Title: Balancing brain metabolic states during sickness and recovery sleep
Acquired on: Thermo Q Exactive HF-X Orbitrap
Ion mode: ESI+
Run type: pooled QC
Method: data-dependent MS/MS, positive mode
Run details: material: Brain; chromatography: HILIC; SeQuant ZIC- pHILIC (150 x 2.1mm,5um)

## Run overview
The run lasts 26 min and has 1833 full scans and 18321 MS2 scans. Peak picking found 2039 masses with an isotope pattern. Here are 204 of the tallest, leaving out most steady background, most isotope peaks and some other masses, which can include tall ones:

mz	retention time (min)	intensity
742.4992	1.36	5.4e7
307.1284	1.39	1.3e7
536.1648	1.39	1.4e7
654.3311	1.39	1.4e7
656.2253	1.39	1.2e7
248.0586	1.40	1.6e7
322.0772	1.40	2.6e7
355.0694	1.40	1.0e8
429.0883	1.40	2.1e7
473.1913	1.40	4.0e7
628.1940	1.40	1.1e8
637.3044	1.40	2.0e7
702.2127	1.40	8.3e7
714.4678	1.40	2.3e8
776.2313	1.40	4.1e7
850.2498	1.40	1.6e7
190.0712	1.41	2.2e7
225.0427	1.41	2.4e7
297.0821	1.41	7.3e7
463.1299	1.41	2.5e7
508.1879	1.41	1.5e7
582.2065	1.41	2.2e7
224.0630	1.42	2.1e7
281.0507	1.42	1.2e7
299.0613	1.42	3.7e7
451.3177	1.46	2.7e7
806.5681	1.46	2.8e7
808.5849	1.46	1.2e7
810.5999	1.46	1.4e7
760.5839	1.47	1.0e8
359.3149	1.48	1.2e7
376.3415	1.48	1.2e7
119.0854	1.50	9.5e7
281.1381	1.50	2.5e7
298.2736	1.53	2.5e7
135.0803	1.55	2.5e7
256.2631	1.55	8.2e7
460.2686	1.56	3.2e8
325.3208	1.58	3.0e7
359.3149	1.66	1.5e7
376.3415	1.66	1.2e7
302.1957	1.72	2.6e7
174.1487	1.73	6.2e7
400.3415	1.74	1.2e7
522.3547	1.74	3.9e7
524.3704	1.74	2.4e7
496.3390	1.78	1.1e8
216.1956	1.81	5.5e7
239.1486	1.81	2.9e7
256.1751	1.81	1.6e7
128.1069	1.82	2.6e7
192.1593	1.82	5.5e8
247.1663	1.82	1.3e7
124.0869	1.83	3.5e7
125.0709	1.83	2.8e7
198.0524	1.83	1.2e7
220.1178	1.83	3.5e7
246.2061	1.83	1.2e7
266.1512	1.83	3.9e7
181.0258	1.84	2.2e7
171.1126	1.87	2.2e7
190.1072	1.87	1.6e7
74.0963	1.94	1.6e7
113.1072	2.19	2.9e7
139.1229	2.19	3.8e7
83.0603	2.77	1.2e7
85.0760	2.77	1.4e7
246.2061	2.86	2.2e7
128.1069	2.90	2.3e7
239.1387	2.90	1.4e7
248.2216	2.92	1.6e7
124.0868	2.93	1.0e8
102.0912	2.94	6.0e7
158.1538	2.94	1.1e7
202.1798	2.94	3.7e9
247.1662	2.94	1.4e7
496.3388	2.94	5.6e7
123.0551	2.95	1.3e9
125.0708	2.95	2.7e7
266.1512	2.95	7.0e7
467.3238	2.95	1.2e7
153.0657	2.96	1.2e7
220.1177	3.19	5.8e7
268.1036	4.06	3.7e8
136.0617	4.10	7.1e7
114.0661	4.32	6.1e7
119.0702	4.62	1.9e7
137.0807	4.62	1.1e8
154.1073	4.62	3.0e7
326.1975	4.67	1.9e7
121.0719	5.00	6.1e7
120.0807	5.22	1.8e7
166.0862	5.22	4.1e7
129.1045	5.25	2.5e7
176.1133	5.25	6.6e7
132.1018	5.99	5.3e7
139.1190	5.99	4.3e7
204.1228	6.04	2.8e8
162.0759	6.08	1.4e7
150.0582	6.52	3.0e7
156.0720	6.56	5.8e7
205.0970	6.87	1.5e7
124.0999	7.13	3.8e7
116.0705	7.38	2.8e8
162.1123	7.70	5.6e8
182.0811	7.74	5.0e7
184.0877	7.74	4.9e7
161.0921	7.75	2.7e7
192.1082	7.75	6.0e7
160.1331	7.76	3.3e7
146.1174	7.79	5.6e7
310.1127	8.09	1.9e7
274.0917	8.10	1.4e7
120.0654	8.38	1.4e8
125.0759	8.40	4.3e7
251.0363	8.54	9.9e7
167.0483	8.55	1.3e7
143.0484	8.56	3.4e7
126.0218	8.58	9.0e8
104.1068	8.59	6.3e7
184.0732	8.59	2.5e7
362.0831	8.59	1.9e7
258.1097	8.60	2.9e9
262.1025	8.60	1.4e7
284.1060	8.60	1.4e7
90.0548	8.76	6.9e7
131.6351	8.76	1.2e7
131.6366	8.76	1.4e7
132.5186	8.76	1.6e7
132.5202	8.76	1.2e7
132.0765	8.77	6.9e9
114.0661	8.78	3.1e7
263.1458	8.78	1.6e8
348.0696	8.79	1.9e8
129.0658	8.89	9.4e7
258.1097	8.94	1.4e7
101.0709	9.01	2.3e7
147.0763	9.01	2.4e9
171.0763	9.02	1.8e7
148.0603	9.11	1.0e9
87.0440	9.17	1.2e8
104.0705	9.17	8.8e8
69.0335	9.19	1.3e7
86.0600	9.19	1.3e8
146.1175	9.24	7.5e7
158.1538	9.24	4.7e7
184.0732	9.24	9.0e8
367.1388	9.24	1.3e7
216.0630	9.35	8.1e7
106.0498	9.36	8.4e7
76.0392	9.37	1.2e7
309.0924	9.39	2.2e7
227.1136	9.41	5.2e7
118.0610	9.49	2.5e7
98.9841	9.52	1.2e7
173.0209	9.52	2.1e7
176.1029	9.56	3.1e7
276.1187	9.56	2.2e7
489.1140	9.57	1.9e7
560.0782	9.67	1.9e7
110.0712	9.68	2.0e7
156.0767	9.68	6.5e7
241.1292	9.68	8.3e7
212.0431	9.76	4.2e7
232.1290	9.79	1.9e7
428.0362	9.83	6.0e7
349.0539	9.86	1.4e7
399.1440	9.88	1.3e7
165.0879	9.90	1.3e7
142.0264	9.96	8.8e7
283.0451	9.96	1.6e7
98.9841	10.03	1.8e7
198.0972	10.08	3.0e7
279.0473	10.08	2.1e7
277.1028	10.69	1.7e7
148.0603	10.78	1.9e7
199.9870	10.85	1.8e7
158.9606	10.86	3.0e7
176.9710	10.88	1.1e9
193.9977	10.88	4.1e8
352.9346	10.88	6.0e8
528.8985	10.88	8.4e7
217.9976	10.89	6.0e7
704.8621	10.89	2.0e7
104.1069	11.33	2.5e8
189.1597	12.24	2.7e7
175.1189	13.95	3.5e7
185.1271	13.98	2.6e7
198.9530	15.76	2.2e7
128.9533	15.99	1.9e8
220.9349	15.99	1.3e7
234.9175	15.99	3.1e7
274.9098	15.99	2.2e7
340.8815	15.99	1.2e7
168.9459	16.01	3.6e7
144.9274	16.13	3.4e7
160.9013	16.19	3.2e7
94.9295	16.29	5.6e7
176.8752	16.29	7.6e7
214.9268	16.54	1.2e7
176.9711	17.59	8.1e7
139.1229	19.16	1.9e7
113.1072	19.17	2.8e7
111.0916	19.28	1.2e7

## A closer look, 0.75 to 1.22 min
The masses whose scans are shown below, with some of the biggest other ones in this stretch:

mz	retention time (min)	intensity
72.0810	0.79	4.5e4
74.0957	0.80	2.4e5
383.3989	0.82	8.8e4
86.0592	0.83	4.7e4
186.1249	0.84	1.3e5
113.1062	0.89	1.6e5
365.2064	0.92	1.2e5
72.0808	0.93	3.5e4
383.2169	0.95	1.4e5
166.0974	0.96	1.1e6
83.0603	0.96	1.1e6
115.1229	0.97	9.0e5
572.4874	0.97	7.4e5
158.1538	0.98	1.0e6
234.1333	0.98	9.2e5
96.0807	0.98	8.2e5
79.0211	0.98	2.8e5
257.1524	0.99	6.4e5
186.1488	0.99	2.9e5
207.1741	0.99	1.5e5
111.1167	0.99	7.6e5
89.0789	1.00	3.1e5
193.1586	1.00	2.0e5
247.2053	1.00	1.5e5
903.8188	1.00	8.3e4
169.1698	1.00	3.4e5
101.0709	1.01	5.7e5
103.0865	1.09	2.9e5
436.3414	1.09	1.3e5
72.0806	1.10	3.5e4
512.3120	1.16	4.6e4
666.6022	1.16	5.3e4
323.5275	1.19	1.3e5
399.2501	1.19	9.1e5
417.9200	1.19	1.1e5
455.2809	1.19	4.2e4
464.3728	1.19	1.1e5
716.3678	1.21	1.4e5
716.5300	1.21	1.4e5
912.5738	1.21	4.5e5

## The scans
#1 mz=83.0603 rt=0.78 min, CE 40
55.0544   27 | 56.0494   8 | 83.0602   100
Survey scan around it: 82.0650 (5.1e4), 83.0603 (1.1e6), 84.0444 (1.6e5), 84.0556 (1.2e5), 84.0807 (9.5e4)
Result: Likely formula C4H6N2 ([M+H]+, ion C4H7N2+).

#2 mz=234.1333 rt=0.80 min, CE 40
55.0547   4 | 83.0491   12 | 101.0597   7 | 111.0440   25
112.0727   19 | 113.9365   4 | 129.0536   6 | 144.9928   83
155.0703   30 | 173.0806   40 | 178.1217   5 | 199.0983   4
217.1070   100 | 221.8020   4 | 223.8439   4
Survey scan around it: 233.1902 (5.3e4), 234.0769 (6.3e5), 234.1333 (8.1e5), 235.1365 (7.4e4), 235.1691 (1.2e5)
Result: Likely Lactone G (AA-DEG), O=C1CCCCC(=O)OCCOCCO1 or a close isomer (C10H16O5, [M+NH4]+).
Peak formulas, by exact mass:
83.0491 C5H7O+
101.0597 C5H9O2+
111.0440 C6H7O2+
129.0536 C6H9O3+
155.0703 C8H11O3+
173.0806 C8H13O4+ (C2H7NO lost)
217.1070 C10H17O5+ (NH3 lost)
Possible structures for C10H16O5 [M+NH4]+ (probability):
39% Lactone G (AA-DEG), O=C1CCCCC(=O)OCCOCCO1
3% 9,10-dimethyl-1,4,7-trioxacycloundecane-8,11-dione, CC1C(=O)OCCOCCOC(=O)C1C
58% none of these

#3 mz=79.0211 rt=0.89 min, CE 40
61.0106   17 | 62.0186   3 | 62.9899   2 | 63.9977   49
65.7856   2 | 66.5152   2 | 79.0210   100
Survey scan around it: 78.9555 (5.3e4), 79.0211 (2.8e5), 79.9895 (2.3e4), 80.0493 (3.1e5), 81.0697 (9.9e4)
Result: Likely Dimethyl sulfoxide, C[S+](C)[O-] or a close isomer (C2H6OS, [M+H]+).
Peak formulas, by exact mass:
61.0106 C2H5S+ (H2O lost)
62.9899 CH3OS+ (CH4 lost)
79.0210 precursor
Possible structures for C2H6OS [M+H]+ (probability):
45% Dimethyl sulfoxide, C[S+](C)[O-]
55% none of these

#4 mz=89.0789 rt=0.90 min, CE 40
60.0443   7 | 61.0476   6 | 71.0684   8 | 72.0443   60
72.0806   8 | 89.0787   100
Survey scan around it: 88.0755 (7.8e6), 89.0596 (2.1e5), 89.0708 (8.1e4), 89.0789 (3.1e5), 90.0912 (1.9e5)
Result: Tentative composition C4H10NO+. The selected precursor is its M+1 isotope peak. The spectrum may be mixed.

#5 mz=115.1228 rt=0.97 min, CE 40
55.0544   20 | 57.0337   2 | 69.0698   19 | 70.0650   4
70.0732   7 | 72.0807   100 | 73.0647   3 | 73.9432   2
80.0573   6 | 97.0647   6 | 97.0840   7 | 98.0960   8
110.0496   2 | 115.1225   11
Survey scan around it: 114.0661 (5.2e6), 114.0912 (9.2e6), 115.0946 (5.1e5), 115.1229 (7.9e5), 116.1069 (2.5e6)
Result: Likely formula C6H14N2 ([M+H]+, ion C6H15N2+). The spectrum may be mixed.
Peak formulas, by exact mass:
55.0544 C4H7+ (C2H8N2 lost)
69.0698 C5H9+ (CH6N2 lost)
72.0807 C4H10N+ (C2H5N lost)
98.0960 C6H12N+ (NH3 lost)
115.1225 precursor

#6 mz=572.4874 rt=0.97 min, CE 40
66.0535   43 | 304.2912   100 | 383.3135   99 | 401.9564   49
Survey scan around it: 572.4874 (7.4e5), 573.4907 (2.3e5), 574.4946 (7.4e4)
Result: Tentative composition C33H66NO6+. Much of the strong signal is not assigned to this ion.

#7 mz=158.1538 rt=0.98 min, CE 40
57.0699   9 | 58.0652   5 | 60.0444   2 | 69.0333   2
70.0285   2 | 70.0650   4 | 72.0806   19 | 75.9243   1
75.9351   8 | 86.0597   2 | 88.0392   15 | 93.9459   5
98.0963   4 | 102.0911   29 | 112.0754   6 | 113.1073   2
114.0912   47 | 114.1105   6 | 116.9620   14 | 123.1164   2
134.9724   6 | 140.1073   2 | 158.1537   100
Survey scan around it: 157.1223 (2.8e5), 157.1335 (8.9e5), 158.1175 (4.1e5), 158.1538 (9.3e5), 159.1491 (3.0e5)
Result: Likely formula C9H19NO ([M+H]+, ion C9H20NO+).
Peak formulas, by exact mass:
57.0699 C4H9+
58.0652 C3H8N+
69.0333 C4H5O+
70.0650 C4H8N+ (C5H12O lost)
72.0806 C4H10N+ (C5H10O lost)
86.0597 C4H8NO+ (C5H12 lost)
98.0963 C6H12N+ (C3H8O lost)
102.0911 C5H12NO+ (C4H8 lost)
114.0912 C6H12NO+ (C3H8 lost)
123.1164 C9H15+ (H2O + NH3 lost)
158.1537 precursor

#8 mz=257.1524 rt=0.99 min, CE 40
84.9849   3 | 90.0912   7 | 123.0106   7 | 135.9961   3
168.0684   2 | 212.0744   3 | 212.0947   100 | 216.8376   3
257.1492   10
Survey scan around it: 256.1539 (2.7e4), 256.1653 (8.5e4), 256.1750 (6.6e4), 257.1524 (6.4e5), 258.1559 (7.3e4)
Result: Mass differences fit C2H7N to 212.0947. Fragments with one fitting formula: 90.0912 C4H12NO+.

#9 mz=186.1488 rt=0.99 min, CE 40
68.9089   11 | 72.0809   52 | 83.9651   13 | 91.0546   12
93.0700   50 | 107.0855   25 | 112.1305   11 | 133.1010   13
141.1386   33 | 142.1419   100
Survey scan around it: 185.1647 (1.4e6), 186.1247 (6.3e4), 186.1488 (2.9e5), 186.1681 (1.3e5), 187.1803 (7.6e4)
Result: Tentative composition C10H20NO2+.

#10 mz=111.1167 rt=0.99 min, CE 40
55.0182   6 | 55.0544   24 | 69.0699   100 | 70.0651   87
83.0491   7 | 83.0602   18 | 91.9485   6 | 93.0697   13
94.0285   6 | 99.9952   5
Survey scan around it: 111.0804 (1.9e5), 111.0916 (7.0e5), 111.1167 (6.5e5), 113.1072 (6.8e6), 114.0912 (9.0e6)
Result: Mass differences fit C3H6 to 69.0699. Fragments with one fitting formula: 69.0699 C5H9+, 55.0544 C4H7+. The spectrum may be mixed.

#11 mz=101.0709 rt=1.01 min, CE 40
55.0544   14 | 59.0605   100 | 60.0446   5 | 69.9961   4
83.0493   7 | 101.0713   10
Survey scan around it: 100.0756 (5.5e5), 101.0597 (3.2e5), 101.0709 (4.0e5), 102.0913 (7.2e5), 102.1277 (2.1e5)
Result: Likely formula C4H8N2O ([M+H]+, ion C4H9N2O+).
Peak formulas, by exact mass:
59.0605 C2H7N2+ (C2H2O lost)
60.0446 C2H6NO+ (C2H3N lost)
101.0713 precursor

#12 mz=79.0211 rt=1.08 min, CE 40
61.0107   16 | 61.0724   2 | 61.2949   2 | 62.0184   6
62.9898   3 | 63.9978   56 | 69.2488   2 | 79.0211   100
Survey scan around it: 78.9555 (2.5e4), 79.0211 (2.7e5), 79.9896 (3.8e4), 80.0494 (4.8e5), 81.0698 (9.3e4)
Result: Likely Dimethyl sulfoxide, C[S+](C)[O-] or a close isomer (C2H6OS, [M+H]+).
Peak formulas, by exact mass:
61.0107 C2H5S+ (H2O lost)
62.9898 CH3OS+ (CH4 lost)
79.0211 precursor
Possible structures for C2H6OS [M+H]+ (probability):
45% Dimethyl sulfoxide, C[S+](C)[O-]
55% none of these

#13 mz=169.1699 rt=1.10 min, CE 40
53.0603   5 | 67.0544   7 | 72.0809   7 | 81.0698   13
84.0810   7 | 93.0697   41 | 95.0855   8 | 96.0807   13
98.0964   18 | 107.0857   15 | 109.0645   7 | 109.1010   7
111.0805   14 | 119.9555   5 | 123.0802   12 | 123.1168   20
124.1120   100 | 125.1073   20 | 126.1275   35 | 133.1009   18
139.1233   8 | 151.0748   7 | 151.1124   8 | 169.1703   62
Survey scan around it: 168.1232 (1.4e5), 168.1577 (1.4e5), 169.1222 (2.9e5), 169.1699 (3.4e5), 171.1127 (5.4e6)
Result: Likely formula C10H20N2 ([M+H]+, ion C10H21N2+). The spectrum may be mixed.
Peak formulas, by exact mass:
67.0544 C5H7+
72.0809 C4H10N+ (C6H11N lost)
81.0698 C6H9+ (C4H12N2 lost)
84.0810 C5H10N+ (C5H11N lost)
95.0855 C7H11+ (C3H10N2 lost)
96.0807 C6H10N+ (C4H11N lost)
98.0964 C6H12N+ (C4H9N lost)
109.1010 C8H13+ (C2H8N2 lost)
123.1168 C9H15+ (CH6N2 lost)
124.1120 C8H14N+ (C2H7N lost)
125.1073 C7H13N2+ (C3H8 lost)
126.1275 C8H16N+ (C2H5N lost)
139.1233 C8H15N2+ (C2H6 lost)
169.1703 precursor

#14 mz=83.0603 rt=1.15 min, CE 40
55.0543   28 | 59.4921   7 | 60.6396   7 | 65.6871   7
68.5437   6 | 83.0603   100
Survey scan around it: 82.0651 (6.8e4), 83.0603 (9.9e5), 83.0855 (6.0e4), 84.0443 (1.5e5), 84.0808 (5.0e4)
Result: Composition C4H7N2+; not identified further. A better scan would help confirm this.

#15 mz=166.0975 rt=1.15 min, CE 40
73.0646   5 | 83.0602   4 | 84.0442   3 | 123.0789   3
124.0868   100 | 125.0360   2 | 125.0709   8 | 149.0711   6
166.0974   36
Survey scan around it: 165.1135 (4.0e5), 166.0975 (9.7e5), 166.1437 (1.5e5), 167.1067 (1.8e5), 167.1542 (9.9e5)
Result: Composition C8H12N3O+; not identified further.
Peak formulas, by exact mass:
73.0646 C4H9O+ (C4H3N3 lost)
124.0868 C6H10N3+ (C2H2O lost)
125.0709 C6H9N2O+ (C2H3N lost)
149.0711 C8H9N2O+ (NH3 lost)
166.0974 precursor

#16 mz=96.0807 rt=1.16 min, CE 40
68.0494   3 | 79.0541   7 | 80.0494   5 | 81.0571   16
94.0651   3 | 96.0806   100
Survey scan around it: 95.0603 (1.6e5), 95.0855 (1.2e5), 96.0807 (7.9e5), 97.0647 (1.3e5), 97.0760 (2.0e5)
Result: Composition C6H10N+; not identified further.
Peak formulas, by exact mass:
68.0494 C4H6N+ (C2H4 lost)
79.0541 C6H7+ (NH3 lost)
80.0494 C5H6N+ (CH4 lost)
96.0806 precursor

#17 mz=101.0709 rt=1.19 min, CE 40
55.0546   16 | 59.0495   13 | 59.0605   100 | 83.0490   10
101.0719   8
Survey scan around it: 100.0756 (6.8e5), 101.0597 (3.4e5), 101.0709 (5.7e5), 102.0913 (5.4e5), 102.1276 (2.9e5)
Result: Likely formula C4H8N2O ([M+H]+, ion C4H9N2O+).
Peak formulas, by exact mass:
59.0495 C3H7O+ (CH2N2 lost)
59.0605 C2H7N2+ (C2H2O lost)
101.0719 precursor

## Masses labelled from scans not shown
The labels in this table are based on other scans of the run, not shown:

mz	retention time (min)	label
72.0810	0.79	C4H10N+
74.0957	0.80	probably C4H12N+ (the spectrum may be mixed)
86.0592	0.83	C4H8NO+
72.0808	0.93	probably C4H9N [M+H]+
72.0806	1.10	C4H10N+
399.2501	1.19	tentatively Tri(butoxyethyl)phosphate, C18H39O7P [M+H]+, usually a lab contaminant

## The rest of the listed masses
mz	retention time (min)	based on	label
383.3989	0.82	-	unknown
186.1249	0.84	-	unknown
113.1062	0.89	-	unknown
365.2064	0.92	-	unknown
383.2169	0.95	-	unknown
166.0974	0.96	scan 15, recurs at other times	C8H12N3O+ (perhaps background, or a peak's tail)
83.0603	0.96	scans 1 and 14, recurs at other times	probably C4H6N2 [M+H]+ (perhaps background, or a peak's tail)
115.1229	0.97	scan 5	probably C6H14N2 [M+H]+ (the spectrum may be mixed)
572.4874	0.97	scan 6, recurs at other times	tentatively C33H66NO6+ (the spectrum may be mixed) (perhaps background, or a peak's tail)
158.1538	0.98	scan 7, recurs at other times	probably C9H19NO [M+H]+ (perhaps background, or a peak's tail)
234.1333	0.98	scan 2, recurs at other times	likely Lactone G (AA-DEG) or an isomer, C10H16O5 [M+NH4]+, usually a lab contaminant (perhaps background, or a peak's tail)
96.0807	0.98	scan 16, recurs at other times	C6H10N+ (perhaps background, or a peak's tail)
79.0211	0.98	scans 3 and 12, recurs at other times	likely Dimethyl sulfoxide or an isomer, C2H6OS [M+H]+, usually a lab contaminant (perhaps background, or a peak's tail)
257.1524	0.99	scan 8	unknown
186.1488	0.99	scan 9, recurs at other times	tentatively C10H20NO2+ (perhaps background, or a peak's tail)
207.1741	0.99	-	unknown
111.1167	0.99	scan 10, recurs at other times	unknown (perhaps background, or a peak's tail)
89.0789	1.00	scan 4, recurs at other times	perhaps an isotope peak of C4H10NO+ (perhaps background, or a peak's tail)
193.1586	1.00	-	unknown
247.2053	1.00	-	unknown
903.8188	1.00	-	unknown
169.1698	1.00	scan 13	probably C10H20N2 [M+H]+ (the spectrum may be mixed)
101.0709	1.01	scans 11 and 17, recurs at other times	probably C4H8N2O [M+H]+ (perhaps background, or a peak's tail)
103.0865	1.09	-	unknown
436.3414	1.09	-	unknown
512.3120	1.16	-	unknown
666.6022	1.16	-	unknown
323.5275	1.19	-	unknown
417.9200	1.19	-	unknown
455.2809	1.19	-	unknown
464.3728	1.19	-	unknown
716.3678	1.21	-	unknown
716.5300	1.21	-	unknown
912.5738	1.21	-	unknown